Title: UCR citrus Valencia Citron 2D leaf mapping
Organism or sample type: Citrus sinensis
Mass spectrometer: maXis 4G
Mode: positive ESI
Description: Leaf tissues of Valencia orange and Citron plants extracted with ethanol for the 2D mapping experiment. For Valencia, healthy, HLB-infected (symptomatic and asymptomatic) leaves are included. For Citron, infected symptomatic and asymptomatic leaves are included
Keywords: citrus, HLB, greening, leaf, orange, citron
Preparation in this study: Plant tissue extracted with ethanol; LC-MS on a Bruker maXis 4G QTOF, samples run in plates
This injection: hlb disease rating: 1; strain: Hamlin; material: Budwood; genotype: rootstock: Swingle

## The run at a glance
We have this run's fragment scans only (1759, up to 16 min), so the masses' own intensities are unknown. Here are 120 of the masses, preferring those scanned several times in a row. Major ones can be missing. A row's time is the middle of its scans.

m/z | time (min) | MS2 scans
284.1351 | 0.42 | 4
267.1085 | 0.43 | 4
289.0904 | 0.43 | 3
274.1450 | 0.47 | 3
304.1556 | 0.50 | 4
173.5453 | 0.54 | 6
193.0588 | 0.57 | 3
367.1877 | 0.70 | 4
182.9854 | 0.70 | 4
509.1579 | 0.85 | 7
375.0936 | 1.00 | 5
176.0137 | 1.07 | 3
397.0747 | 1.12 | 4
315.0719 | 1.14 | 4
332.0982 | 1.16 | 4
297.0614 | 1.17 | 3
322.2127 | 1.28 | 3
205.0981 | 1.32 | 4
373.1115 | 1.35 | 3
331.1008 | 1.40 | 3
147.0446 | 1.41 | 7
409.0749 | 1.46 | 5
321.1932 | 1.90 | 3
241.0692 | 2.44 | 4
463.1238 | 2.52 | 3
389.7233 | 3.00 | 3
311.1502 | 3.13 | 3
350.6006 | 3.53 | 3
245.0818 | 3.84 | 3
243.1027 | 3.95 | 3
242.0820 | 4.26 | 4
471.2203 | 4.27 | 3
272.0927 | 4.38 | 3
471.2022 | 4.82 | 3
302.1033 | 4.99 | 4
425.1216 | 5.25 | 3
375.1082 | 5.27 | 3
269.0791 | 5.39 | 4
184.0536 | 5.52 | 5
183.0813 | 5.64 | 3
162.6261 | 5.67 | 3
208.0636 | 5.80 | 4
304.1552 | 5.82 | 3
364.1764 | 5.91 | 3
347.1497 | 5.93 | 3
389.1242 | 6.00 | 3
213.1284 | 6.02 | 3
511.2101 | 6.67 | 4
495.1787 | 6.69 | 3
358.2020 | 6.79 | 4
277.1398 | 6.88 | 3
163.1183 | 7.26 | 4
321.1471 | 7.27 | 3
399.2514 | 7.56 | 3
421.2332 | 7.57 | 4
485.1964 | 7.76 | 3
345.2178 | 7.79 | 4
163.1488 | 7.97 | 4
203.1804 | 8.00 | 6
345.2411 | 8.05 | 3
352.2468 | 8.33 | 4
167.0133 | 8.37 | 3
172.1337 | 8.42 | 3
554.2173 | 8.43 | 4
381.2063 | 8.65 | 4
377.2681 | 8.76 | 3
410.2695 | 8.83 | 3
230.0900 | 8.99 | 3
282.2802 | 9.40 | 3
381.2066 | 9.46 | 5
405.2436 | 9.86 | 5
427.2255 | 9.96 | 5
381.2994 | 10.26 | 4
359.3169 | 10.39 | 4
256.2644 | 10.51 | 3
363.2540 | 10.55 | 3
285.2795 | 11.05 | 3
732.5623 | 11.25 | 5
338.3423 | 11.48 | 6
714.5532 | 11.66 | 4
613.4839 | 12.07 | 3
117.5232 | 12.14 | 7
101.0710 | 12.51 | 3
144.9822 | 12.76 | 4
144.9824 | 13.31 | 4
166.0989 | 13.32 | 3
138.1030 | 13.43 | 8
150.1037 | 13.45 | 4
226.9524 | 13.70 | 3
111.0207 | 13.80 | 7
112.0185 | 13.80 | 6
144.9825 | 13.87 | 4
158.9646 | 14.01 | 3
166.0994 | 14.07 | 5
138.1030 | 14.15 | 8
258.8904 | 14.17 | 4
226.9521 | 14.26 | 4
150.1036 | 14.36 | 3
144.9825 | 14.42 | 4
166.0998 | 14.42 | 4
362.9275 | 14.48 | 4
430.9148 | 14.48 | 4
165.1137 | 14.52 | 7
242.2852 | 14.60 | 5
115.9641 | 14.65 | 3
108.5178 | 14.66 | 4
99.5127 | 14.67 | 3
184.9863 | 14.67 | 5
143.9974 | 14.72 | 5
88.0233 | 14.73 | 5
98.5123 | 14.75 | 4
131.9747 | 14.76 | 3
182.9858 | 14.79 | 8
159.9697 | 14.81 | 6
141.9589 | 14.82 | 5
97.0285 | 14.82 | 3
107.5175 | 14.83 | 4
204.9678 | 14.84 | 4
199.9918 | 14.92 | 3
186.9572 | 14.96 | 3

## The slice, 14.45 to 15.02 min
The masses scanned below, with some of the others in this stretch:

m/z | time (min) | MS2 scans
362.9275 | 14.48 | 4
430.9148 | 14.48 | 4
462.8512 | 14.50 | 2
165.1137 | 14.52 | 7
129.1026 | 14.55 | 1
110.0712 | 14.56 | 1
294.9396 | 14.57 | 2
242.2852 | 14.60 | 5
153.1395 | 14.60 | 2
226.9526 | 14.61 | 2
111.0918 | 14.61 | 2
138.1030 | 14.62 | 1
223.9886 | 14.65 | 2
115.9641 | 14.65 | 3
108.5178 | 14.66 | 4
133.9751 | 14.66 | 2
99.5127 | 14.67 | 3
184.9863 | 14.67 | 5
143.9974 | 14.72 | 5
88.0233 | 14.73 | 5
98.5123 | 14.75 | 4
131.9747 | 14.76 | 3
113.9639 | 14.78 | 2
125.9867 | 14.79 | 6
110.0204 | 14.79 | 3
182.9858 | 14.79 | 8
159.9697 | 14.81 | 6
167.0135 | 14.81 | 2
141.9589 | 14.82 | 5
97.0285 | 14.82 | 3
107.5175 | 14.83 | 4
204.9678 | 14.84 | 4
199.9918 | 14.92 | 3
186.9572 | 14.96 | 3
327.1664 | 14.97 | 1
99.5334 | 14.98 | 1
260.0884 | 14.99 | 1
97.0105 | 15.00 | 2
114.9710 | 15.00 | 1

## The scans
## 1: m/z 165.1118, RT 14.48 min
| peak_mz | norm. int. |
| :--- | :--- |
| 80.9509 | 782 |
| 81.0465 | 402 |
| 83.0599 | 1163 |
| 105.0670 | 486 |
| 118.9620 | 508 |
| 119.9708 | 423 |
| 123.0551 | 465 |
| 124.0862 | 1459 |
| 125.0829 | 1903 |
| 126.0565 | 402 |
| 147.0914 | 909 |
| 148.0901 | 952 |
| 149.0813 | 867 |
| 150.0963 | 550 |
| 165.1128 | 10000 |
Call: Tentative composition C6H14N4Na+. The call may need more than this one scan.

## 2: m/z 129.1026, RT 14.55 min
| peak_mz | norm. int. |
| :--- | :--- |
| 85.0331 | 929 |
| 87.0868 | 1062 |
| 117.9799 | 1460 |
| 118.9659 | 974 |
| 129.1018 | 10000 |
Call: Likely formula C6H12N2O ([M+H]+, ion C6H13N2O+).

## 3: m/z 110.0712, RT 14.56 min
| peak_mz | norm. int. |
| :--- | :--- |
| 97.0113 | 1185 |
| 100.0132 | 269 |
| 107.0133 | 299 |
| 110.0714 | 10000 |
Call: Composition C5H8N3+; not identified further. This scan alone may not settle the call.

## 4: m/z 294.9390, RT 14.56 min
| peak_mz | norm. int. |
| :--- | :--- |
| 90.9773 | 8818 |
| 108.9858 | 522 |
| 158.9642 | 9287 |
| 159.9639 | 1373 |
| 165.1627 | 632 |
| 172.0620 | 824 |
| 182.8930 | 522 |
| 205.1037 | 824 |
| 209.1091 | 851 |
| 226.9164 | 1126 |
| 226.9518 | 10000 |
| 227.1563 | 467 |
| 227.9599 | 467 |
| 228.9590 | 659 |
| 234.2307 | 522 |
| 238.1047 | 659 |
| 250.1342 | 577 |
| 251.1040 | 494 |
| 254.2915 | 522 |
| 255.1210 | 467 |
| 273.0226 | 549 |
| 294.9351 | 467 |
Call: Likely salt cluster ion.

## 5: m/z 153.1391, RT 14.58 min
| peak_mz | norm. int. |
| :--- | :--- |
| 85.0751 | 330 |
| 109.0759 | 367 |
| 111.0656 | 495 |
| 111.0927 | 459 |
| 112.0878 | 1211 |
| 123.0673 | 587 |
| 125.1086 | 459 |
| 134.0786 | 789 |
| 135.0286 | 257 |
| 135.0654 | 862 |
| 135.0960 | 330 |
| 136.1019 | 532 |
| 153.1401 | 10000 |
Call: Tentative composition C9H17N2+.

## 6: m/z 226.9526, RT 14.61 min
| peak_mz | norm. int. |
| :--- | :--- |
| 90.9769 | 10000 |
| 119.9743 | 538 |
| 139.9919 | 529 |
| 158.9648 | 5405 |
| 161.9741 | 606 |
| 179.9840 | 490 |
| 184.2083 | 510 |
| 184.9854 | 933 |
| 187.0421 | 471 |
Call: Likely salt cluster ion.

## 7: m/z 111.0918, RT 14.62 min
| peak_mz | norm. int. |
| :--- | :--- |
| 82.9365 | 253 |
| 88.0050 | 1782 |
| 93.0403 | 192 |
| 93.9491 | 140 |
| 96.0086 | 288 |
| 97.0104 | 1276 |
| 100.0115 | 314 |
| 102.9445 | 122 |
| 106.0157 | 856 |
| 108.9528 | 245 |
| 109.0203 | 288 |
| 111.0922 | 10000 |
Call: Tentative composition C6H11N2+. This scan alone may not settle the call.

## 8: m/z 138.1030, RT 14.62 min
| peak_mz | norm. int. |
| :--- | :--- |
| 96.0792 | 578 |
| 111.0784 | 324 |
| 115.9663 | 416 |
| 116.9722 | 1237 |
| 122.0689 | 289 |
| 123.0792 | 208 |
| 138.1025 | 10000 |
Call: Tentative composition C7H12N3+. This scan alone may not settle the call.

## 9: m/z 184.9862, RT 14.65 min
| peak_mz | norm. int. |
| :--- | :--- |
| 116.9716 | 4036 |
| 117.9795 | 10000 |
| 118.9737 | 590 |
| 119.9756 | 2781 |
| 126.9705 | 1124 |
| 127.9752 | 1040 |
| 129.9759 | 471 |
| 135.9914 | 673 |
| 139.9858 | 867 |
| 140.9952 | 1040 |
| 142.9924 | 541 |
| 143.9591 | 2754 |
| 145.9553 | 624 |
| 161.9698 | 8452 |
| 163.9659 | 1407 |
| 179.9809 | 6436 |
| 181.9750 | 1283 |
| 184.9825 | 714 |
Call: Likely inorganic or metal-containing ion.

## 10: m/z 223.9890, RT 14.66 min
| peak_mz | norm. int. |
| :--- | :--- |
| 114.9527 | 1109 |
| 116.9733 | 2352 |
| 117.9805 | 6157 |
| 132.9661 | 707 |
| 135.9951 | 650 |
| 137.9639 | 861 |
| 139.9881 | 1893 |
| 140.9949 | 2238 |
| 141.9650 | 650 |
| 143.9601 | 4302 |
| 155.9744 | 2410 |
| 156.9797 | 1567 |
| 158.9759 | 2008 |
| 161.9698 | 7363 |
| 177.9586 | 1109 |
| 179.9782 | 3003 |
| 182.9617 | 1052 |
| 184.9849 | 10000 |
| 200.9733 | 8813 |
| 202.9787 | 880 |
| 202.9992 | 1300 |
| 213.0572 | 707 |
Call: Likely inorganic or metal-containing ion.

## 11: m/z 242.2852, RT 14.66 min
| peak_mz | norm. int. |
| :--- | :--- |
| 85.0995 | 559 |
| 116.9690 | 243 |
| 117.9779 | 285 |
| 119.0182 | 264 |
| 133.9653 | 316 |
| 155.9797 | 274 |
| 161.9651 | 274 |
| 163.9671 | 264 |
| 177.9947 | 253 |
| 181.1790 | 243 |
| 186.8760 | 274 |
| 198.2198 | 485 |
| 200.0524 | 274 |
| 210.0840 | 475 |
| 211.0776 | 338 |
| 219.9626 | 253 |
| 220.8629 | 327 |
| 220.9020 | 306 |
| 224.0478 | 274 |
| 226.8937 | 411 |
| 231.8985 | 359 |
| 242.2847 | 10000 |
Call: Tentative composition C16H36N+.

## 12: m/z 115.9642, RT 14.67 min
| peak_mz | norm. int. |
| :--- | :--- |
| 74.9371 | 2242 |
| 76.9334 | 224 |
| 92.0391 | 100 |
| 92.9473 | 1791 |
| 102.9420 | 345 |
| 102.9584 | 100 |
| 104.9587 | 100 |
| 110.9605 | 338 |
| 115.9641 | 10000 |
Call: Likely inorganic or metal-containing ion.

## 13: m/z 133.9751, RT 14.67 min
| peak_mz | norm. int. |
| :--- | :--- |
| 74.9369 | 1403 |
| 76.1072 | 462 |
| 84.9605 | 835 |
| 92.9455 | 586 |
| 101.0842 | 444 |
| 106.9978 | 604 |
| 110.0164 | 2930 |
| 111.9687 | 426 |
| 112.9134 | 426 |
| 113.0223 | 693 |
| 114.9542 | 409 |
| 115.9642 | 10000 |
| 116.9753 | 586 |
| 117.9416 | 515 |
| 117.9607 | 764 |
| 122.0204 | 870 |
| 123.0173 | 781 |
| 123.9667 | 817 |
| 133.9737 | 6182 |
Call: Likely inorganic or metal-containing ion.

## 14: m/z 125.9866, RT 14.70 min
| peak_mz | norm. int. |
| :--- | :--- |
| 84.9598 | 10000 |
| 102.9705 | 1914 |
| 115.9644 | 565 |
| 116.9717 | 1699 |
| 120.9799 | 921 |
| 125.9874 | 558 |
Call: Likely inorganic or metal-containing ion.

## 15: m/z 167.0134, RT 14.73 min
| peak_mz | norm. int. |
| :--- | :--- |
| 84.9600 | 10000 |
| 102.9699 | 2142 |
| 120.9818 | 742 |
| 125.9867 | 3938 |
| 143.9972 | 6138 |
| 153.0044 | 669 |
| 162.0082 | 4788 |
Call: Likely inorganic or metal-containing ion.

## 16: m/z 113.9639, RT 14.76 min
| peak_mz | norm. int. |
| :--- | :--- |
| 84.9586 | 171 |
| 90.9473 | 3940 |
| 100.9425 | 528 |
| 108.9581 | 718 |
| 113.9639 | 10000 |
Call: Likely inorganic or metal-containing ion.

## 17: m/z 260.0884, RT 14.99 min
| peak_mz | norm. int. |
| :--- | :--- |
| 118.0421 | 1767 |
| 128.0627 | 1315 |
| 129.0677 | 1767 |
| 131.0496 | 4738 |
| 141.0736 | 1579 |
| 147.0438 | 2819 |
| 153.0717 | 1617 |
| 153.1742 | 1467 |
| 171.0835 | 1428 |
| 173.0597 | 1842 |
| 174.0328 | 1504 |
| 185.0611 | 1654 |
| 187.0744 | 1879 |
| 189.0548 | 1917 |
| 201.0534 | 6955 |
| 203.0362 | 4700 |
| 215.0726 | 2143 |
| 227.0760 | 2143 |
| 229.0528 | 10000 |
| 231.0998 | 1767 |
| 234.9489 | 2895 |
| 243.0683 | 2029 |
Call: No confident formula. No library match.

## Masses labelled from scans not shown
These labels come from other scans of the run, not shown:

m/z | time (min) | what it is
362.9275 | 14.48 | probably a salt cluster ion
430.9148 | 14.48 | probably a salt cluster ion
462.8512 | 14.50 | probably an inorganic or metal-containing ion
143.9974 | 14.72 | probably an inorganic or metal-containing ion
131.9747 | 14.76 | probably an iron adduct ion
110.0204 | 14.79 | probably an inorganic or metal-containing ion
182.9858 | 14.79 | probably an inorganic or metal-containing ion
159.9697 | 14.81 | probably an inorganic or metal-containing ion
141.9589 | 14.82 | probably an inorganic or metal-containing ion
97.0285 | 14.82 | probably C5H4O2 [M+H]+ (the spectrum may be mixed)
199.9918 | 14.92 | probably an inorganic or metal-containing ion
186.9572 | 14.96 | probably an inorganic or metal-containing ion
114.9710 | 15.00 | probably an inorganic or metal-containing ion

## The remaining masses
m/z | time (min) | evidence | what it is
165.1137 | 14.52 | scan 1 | tentatively C6H14N4Na+
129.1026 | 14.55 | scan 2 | probably C6H12N2O [M+H]+
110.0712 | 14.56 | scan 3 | probably C5H8N3+
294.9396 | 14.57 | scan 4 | probably a salt cluster ion
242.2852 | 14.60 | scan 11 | tentatively C16H36N+
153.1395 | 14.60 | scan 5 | tentatively C9H17N2+
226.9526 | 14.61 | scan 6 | probably a salt cluster ion
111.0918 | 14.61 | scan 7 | tentatively C6H11N2+
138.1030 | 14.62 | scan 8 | tentatively C7H12N3+
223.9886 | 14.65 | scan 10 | probably an inorganic or metal-containing ion
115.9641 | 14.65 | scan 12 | probably an inorganic or metal-containing ion
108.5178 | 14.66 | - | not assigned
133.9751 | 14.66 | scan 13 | probably an inorganic or metal-containing ion
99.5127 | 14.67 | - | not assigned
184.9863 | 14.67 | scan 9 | probably an inorganic or metal-containing ion
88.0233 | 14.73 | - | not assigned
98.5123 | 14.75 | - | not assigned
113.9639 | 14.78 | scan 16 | probably an inorganic or metal-containing ion
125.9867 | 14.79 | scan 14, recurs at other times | probably an inorganic or metal-containing ion (perhaps background, or a peak's tail)
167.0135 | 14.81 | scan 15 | probably an inorganic or metal-containing ion
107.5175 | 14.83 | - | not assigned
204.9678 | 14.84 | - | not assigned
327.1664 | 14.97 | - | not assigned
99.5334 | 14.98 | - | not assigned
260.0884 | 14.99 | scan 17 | not assigned
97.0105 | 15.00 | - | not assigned